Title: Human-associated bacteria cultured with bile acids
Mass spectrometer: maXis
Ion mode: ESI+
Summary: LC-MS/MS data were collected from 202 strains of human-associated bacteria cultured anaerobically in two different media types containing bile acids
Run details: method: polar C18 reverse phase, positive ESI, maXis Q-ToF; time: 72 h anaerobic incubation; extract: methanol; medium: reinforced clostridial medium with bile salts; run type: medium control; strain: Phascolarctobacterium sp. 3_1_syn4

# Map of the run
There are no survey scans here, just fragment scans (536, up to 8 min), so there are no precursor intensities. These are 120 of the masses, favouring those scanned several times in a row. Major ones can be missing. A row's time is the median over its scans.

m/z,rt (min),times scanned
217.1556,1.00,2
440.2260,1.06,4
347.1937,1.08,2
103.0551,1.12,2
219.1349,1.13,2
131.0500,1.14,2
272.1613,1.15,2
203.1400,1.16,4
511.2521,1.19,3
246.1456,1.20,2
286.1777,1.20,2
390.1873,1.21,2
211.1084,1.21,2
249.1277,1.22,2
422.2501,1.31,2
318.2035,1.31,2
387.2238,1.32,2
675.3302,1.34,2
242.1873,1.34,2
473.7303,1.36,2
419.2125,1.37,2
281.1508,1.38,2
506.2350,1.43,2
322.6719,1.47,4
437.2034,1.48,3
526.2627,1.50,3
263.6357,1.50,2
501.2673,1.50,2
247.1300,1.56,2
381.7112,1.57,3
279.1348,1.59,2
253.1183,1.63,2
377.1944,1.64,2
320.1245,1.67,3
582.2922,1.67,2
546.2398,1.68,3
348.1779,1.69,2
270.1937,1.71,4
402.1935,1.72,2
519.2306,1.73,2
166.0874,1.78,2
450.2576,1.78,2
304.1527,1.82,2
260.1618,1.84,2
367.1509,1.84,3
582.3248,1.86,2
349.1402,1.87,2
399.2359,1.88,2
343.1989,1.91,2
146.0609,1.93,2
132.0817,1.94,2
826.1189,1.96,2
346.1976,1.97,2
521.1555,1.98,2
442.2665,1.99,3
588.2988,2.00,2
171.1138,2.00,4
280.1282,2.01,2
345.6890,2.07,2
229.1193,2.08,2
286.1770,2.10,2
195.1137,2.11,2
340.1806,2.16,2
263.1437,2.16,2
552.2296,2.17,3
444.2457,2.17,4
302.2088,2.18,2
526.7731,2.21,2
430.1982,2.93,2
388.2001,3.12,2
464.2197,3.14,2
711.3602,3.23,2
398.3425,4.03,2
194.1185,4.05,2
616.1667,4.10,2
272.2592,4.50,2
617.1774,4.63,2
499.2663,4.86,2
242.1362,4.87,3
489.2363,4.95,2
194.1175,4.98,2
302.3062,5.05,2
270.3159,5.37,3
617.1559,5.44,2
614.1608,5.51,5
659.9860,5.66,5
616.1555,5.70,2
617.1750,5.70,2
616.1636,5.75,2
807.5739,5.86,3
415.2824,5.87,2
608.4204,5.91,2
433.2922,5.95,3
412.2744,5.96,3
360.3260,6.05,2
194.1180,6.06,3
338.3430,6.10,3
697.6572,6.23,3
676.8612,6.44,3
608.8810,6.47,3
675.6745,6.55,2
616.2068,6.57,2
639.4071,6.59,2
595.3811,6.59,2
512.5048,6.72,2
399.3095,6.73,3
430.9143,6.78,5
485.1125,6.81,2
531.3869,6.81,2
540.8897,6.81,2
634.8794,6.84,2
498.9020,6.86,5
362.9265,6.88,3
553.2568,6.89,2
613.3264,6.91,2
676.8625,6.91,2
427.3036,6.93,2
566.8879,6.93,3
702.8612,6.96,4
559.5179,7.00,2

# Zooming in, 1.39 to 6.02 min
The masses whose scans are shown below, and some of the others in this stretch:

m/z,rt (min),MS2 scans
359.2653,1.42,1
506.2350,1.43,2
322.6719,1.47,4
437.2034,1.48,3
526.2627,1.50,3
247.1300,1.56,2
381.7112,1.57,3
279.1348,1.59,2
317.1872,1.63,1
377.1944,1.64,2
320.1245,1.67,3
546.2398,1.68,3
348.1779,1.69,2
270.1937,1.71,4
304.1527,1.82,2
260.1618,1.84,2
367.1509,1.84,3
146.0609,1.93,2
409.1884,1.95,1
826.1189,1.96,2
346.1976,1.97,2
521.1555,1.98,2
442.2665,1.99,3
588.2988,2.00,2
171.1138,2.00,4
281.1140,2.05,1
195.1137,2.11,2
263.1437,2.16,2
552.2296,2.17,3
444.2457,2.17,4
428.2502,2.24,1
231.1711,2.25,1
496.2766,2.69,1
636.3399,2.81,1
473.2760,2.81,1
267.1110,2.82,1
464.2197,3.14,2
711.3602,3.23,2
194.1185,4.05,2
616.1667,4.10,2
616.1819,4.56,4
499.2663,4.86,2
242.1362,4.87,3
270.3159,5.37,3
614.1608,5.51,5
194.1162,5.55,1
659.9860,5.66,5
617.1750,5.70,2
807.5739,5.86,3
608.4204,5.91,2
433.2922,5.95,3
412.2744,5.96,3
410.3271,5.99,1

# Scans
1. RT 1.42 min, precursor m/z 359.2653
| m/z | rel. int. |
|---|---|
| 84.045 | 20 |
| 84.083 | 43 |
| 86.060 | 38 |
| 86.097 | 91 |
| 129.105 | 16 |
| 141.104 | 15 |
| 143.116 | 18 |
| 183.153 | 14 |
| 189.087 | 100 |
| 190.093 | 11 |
Fragments with one fitting formula: 86.097 C5H12N+, 86.060 C4H8NO+. No formula scored well. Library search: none.

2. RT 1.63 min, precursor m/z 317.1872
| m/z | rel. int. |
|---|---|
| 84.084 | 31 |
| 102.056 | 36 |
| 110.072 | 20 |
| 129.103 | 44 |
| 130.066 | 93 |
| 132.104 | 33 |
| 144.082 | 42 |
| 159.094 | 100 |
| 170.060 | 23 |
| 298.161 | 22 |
Fragments with one fitting formula: 129.103 C6H13N2O+. No formula scored well. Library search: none.

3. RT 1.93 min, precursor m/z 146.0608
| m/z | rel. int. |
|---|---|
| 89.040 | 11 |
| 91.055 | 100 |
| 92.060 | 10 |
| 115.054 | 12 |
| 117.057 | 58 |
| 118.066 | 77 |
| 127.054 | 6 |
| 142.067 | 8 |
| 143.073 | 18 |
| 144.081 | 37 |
Composition C9H8NO+; not identified further. Class: Indoles and derivatives.
Assigned peaks:
- 91.055 = C7H7+
- 117.057 = C8H7N+•
- 118.066 = C8H8N+

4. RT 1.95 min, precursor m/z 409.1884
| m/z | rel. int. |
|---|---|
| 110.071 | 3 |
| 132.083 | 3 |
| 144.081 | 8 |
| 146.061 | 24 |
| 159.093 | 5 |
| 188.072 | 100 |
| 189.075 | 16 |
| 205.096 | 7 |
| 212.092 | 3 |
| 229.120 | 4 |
Composition C22H25N4O4+; not identified further.
Assigned peaks:
- 144.081 = C10H10N+
- 188.072 = C11H10NO2+
- 205.096 = C11H13N2O2+

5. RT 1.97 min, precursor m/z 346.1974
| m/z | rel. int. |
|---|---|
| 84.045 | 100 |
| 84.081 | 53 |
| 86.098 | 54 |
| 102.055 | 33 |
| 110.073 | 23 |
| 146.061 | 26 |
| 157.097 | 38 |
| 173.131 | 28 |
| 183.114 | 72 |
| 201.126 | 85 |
Ion C15H28N3O6+, likely [M+H]+ of C15H27N3O6; structure open.
Assigned peaks:
- 84.045 = C4H6NO+
- 84.081 = C5H10N+
- 102.055 = C4H8NO2+
- 157.097 = C7H13N2O2+
- 183.114 = C9H15N2O2+
- 201.126 = C12H15N3+•

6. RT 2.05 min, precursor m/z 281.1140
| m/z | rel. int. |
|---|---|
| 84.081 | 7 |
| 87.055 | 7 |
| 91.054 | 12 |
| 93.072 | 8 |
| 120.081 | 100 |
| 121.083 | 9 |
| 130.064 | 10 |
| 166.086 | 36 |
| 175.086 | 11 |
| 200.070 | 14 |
C13H16N2O5, [M+H]+: Asp-Phe or an isomer (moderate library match). NC(CC(=O)O)C(O)=NC(Cc1ccccc1)C(=O)O.
Assigned peaks:
- 91.054 = C7H7+
- 120.081 = C8H10N+
- 166.086 = C9H12NO2+
- 175.086 = C10H11N2O+
- 200.070 = C12H10NO2+

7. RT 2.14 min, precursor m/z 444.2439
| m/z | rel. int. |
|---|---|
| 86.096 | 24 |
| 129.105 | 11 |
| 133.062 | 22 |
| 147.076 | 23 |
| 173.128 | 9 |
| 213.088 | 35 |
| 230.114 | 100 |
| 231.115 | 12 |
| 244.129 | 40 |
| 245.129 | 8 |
Ion C19H34N5O7+, likely [M+H]+ of C19H33N5O7; structure open.
Assigned peaks:
- 86.096 = C5H12N+
- 133.062 = C4H9N2O3+
- 147.076 = C5H11N2O3+
- 173.128 = C8H17N2O2+
- 213.088 = C9H13N2O4+
- 230.114 = C9H16N3O4+
- 244.129 = C10H18N3O4+

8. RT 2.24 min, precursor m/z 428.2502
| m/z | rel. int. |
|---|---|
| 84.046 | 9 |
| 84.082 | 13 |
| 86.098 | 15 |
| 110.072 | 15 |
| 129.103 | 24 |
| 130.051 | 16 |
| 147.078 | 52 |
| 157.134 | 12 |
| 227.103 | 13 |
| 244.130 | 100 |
Ion C19H34N5O6+, likely [M+H]+ of C19H33N5O6; structure open.
Ranked candidates for C19H33N5O6 [M+H]+:
- CCC(C)C(NC(=O)C(C)N)C(=O)N1CCCC1C(=O)NC(CCC(N)=O)C(=O)O (in silico) 8%
- CC(C)CC(NC(=O)C(C)N)C(=O)N1CCCC1C(=O)NC(CCC(N)=O)C(=O)O (in silico) 5%
- something else 87%
Assigned peaks:
- 110.072 = C5H8N3+
- 129.103 = C6H13N2O+
- 157.134 = C8H17N2O+
- 227.103 = C10H15N2O4+
- 244.130 = C10H18N3O4+

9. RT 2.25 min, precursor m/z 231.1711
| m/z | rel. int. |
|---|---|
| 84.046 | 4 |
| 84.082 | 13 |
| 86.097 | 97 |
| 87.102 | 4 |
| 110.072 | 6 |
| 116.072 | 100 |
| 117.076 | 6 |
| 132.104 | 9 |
Ion C11H23N2O3+, likely [M+H]+ of C11H22N2O3; structure open.
Assigned peaks:
- 84.082 = C5H10N+
- 86.097 = C5H12N+
- 116.072 = C5H10NO2+

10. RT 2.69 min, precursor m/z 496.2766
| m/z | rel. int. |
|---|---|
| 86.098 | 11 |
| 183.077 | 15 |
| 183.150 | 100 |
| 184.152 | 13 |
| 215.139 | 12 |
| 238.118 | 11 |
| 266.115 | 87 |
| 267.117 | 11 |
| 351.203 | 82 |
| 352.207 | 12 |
Ion C23H38N5O7+, likely [M+H]+ of C23H37N5O7; structure open. Class: Polypeptides.
Ranked candidates for C23H37N5O7 [M+H]+:
- CCC(C)C(NC(=O)C1CCCN1C(=O)CNC(=O)C1CCC(=O)N1)C(=O)NC(C(=O)O)C(C)C (in silico) 15%
- CC(C)CC(NC(=O)C1CCCN1C(=O)CNC(=O)C1CCC(=O)N1)C(=O)NC(C(=O)O)C(C)C (in silico) 4%
- something else 81%
Assigned peaks:
- 183.077 = C8H11N2O3+
- 183.150 = C10H19N2O+
- 215.139 = C10H19N2O3+
- 238.118 = C11H16N3O3+
- 351.203 = C17H27N4O4+

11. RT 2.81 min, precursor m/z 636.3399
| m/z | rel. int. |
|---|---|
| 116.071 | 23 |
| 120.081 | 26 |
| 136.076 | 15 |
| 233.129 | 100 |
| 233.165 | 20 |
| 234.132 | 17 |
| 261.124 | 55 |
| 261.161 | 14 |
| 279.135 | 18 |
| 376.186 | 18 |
Ion C34H46N5O7+, likely [M+H]+ of C34H45N5O7; structure open.
Ranked candidates for C34H45N5O7 [M+H]+:
- CCC(C)C(NC(=O)C(N)Cc1ccccc1)C(=O)N1CCCC1C(=O)NC(Cc1ccc(O)cc1)C(=O)N1CCCC1C(=O)O (in silico) 7%
- CC(C)CC(NC(=O)C(N)Cc1ccccc1)C(=O)N1CCCC1C(=O)NC(Cc1ccc(O)cc1)C(=O)N1CCCC1C(=O)O (in silico) 5%
- something else 88%
Assigned peaks:
- 116.071 = C5H10NO2+
- 120.081 = C8H10N+
- 136.076 = C8H10NO+
- 233.129 = C13H17N2O2+
- 233.165 = C14H21N2O+
- 261.124 = C14H17N2O3+
- 261.161 = C15H21N2O2+
- 279.135 = C14H19N2O4+
- 376.186 = C19H26N3O5+

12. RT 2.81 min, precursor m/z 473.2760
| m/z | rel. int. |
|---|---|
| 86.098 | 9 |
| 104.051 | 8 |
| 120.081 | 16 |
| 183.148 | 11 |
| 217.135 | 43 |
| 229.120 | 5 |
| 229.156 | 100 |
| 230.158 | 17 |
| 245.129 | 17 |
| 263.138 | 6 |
Ion C25H37N4O5+, likely [M+H]+ of C25H36N4O5; structure open.
Ranked candidates for C25H36N4O5 [M+H]+:
- CCC(C)C(NC(=O)C1CCCN1C(=O)C(Cc1ccccc1)NC(=O)C1CCCN1)C(=O)O (in silico) 19%
- CC(C)CC(NC(=O)C1CCCN1C(=O)C(Cc1ccccc1)NC(=O)C1CCCN1)C(=O)O (in silico) 3%
- something else 78%
Assigned peaks:
- 120.081 = C8H10N+
- 217.135 = C13H17N2O+
- 229.156 = C14H19N3+•
- 245.129 = C14H17N2O2+
- 263.138 = C14H19N2O3+

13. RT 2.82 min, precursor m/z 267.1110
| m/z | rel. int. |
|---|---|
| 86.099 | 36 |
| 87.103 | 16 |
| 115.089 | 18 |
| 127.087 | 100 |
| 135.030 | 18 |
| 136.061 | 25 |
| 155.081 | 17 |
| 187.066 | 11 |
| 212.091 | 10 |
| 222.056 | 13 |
Composition C14H16N2NaO2+; not identified further. This ion alone may not settle the call.
Assigned peaks:
- 127.087 = C6H11N2O+
- 155.081 = C7H11N2O2+
- 212.091 = C11H13N2NaO+•

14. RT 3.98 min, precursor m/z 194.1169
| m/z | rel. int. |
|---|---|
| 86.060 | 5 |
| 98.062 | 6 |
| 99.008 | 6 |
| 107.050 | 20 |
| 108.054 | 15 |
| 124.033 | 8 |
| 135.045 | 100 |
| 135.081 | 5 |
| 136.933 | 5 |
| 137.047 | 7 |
Composition C11H16NO2+; not identified further.
Assigned peaks:
- 86.060 = C4H8NO+
- 107.050 = C7H7O+
- 135.045 = C8H7O2+
- 135.081 = C9H11O+

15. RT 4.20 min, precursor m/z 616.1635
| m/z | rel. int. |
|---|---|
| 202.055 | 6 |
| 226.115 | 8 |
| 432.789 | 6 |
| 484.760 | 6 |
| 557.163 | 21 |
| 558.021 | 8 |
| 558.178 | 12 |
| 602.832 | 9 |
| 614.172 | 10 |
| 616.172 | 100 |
No formula scored well. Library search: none.

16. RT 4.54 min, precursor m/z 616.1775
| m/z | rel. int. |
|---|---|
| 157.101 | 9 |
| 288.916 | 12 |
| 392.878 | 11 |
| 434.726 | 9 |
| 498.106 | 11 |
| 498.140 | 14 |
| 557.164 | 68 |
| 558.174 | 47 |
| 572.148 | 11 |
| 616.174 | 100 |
Fragments with one fitting formula: 157.101 C12H13+. No formula scored well. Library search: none.

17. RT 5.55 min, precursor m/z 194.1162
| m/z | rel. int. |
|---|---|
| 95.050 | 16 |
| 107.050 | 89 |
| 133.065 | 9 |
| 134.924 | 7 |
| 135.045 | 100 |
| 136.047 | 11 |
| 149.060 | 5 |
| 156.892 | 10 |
Composition C11H16NO2+; not identified further.
Ranked candidates:
- (4-carboxyphenyl)methyl-trimethylazanium, C[N+](C)(C)Cc1ccc(C(=O)O)cc1 as [M]+ 14%
- 2-phenyl-2-(trimethylazaniumyl)acetate, C[N+](C)(C)C(C(=O)[O-])c1ccccc1 as [M+H]+ 3%
- C[N+](C)(C)CC(=O)c1ccc(O)cc1 as [M]+ (in silico) 3%
- something else 80%
Assigned peaks:
- 95.050 = C6H7O+
- 133.065 = C9H9O+
- 135.045 = C8H7O2+
- 149.060 = C9H9O2+

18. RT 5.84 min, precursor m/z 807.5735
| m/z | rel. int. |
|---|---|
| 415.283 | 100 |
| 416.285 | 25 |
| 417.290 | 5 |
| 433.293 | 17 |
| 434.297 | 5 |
Composition C48H80NaO8+; not identified further.

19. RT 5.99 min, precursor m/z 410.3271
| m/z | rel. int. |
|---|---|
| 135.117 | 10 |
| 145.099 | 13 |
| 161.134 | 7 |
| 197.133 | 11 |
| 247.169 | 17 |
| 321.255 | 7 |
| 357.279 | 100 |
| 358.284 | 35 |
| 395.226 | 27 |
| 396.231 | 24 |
Composition C24H44NO4+; not identified further.
Ranked candidates for C24H40O4 [M+NH4]+:
- Deoxycholic acid, CC(CCC(=O)O)C1CCC2C3CCC4CC(O)CCC4(C)C3CC(O)C12C 11%
- Hyodeoxycholic acid, CC(CCC(=O)O)C1CCC2C3CC(O)C4CC(O)CCC4(C)C3CCC12C 7%
- 11beta,12beta-Dihydroxy-5beta-cholan-24-oic Acid, CC(CCC(=O)O)C1CCC2C3CCC4CCCCC4(C)C3C(O)C(O)C12C 5%
- ChenoDeoxyCholic acid, CC(CCC(=O)O)C1CCC2C3C(O)CC4CC(O)CCC4(C)C3CCC12C 4%
- Isodeoxycholic acid, CC(CCC(=O)O)C1CCC2C3C(O)CC4CCCCC4(C)C3CC(O)C12C 4%
- something else 69%
Assigned peaks:
- 135.117 = C10H15+
- 197.133 = C15H17+
- 357.279 = C24H37O2+

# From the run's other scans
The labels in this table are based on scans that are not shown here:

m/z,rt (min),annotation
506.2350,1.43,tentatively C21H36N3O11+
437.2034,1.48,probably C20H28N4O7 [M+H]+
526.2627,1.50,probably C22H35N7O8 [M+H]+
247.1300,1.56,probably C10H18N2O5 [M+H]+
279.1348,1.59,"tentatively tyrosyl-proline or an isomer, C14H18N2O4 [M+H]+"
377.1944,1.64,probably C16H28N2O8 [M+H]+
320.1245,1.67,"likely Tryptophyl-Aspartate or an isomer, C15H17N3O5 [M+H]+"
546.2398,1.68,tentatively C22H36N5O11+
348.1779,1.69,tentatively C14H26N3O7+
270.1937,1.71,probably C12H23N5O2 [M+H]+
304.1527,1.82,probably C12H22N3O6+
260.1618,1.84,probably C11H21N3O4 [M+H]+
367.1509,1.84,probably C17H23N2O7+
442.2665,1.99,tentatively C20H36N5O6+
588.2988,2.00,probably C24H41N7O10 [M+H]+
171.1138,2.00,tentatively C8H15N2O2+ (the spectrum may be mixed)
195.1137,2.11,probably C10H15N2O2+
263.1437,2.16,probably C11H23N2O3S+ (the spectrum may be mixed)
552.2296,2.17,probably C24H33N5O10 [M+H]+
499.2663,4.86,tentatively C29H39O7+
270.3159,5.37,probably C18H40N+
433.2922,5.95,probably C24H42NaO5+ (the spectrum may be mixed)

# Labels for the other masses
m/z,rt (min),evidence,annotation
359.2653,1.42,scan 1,unlabelled
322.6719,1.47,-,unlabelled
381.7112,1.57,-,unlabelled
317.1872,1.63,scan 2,unlabelled
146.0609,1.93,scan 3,C9H8NO+
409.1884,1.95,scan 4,C22H25N4O4+
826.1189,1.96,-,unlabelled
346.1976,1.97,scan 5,probably C15H27N3O6 [M+H]+
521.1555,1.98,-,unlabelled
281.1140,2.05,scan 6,"tentatively Asp-Phe or an isomer, C13H16N2O5 [M+H]+"
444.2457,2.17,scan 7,probably C19H33N5O7 [M+H]+
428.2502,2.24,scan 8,probably C19H33N5O6 [M+H]+
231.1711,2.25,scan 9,probably C11H22N2O3 [M+H]+
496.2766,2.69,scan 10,probably C23H37N5O7 [M+H]+
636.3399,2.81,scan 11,probably C34H45N5O7 [M+H]+
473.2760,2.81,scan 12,probably C25H36N4O5 [M+H]+
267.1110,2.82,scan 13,probably C14H16N2NaO2+
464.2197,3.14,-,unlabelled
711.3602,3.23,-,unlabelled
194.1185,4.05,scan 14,C11H16NO2+
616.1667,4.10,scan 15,unlabelled
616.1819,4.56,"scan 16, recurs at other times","unlabelled (perhaps background, or a peak's tail)"
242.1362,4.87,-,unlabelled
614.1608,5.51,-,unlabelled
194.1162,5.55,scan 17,C11H16NO2+
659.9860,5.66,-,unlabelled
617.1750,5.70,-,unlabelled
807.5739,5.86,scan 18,C48H80NaO8+
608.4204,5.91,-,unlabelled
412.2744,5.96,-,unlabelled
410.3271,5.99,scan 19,C24H44NO4+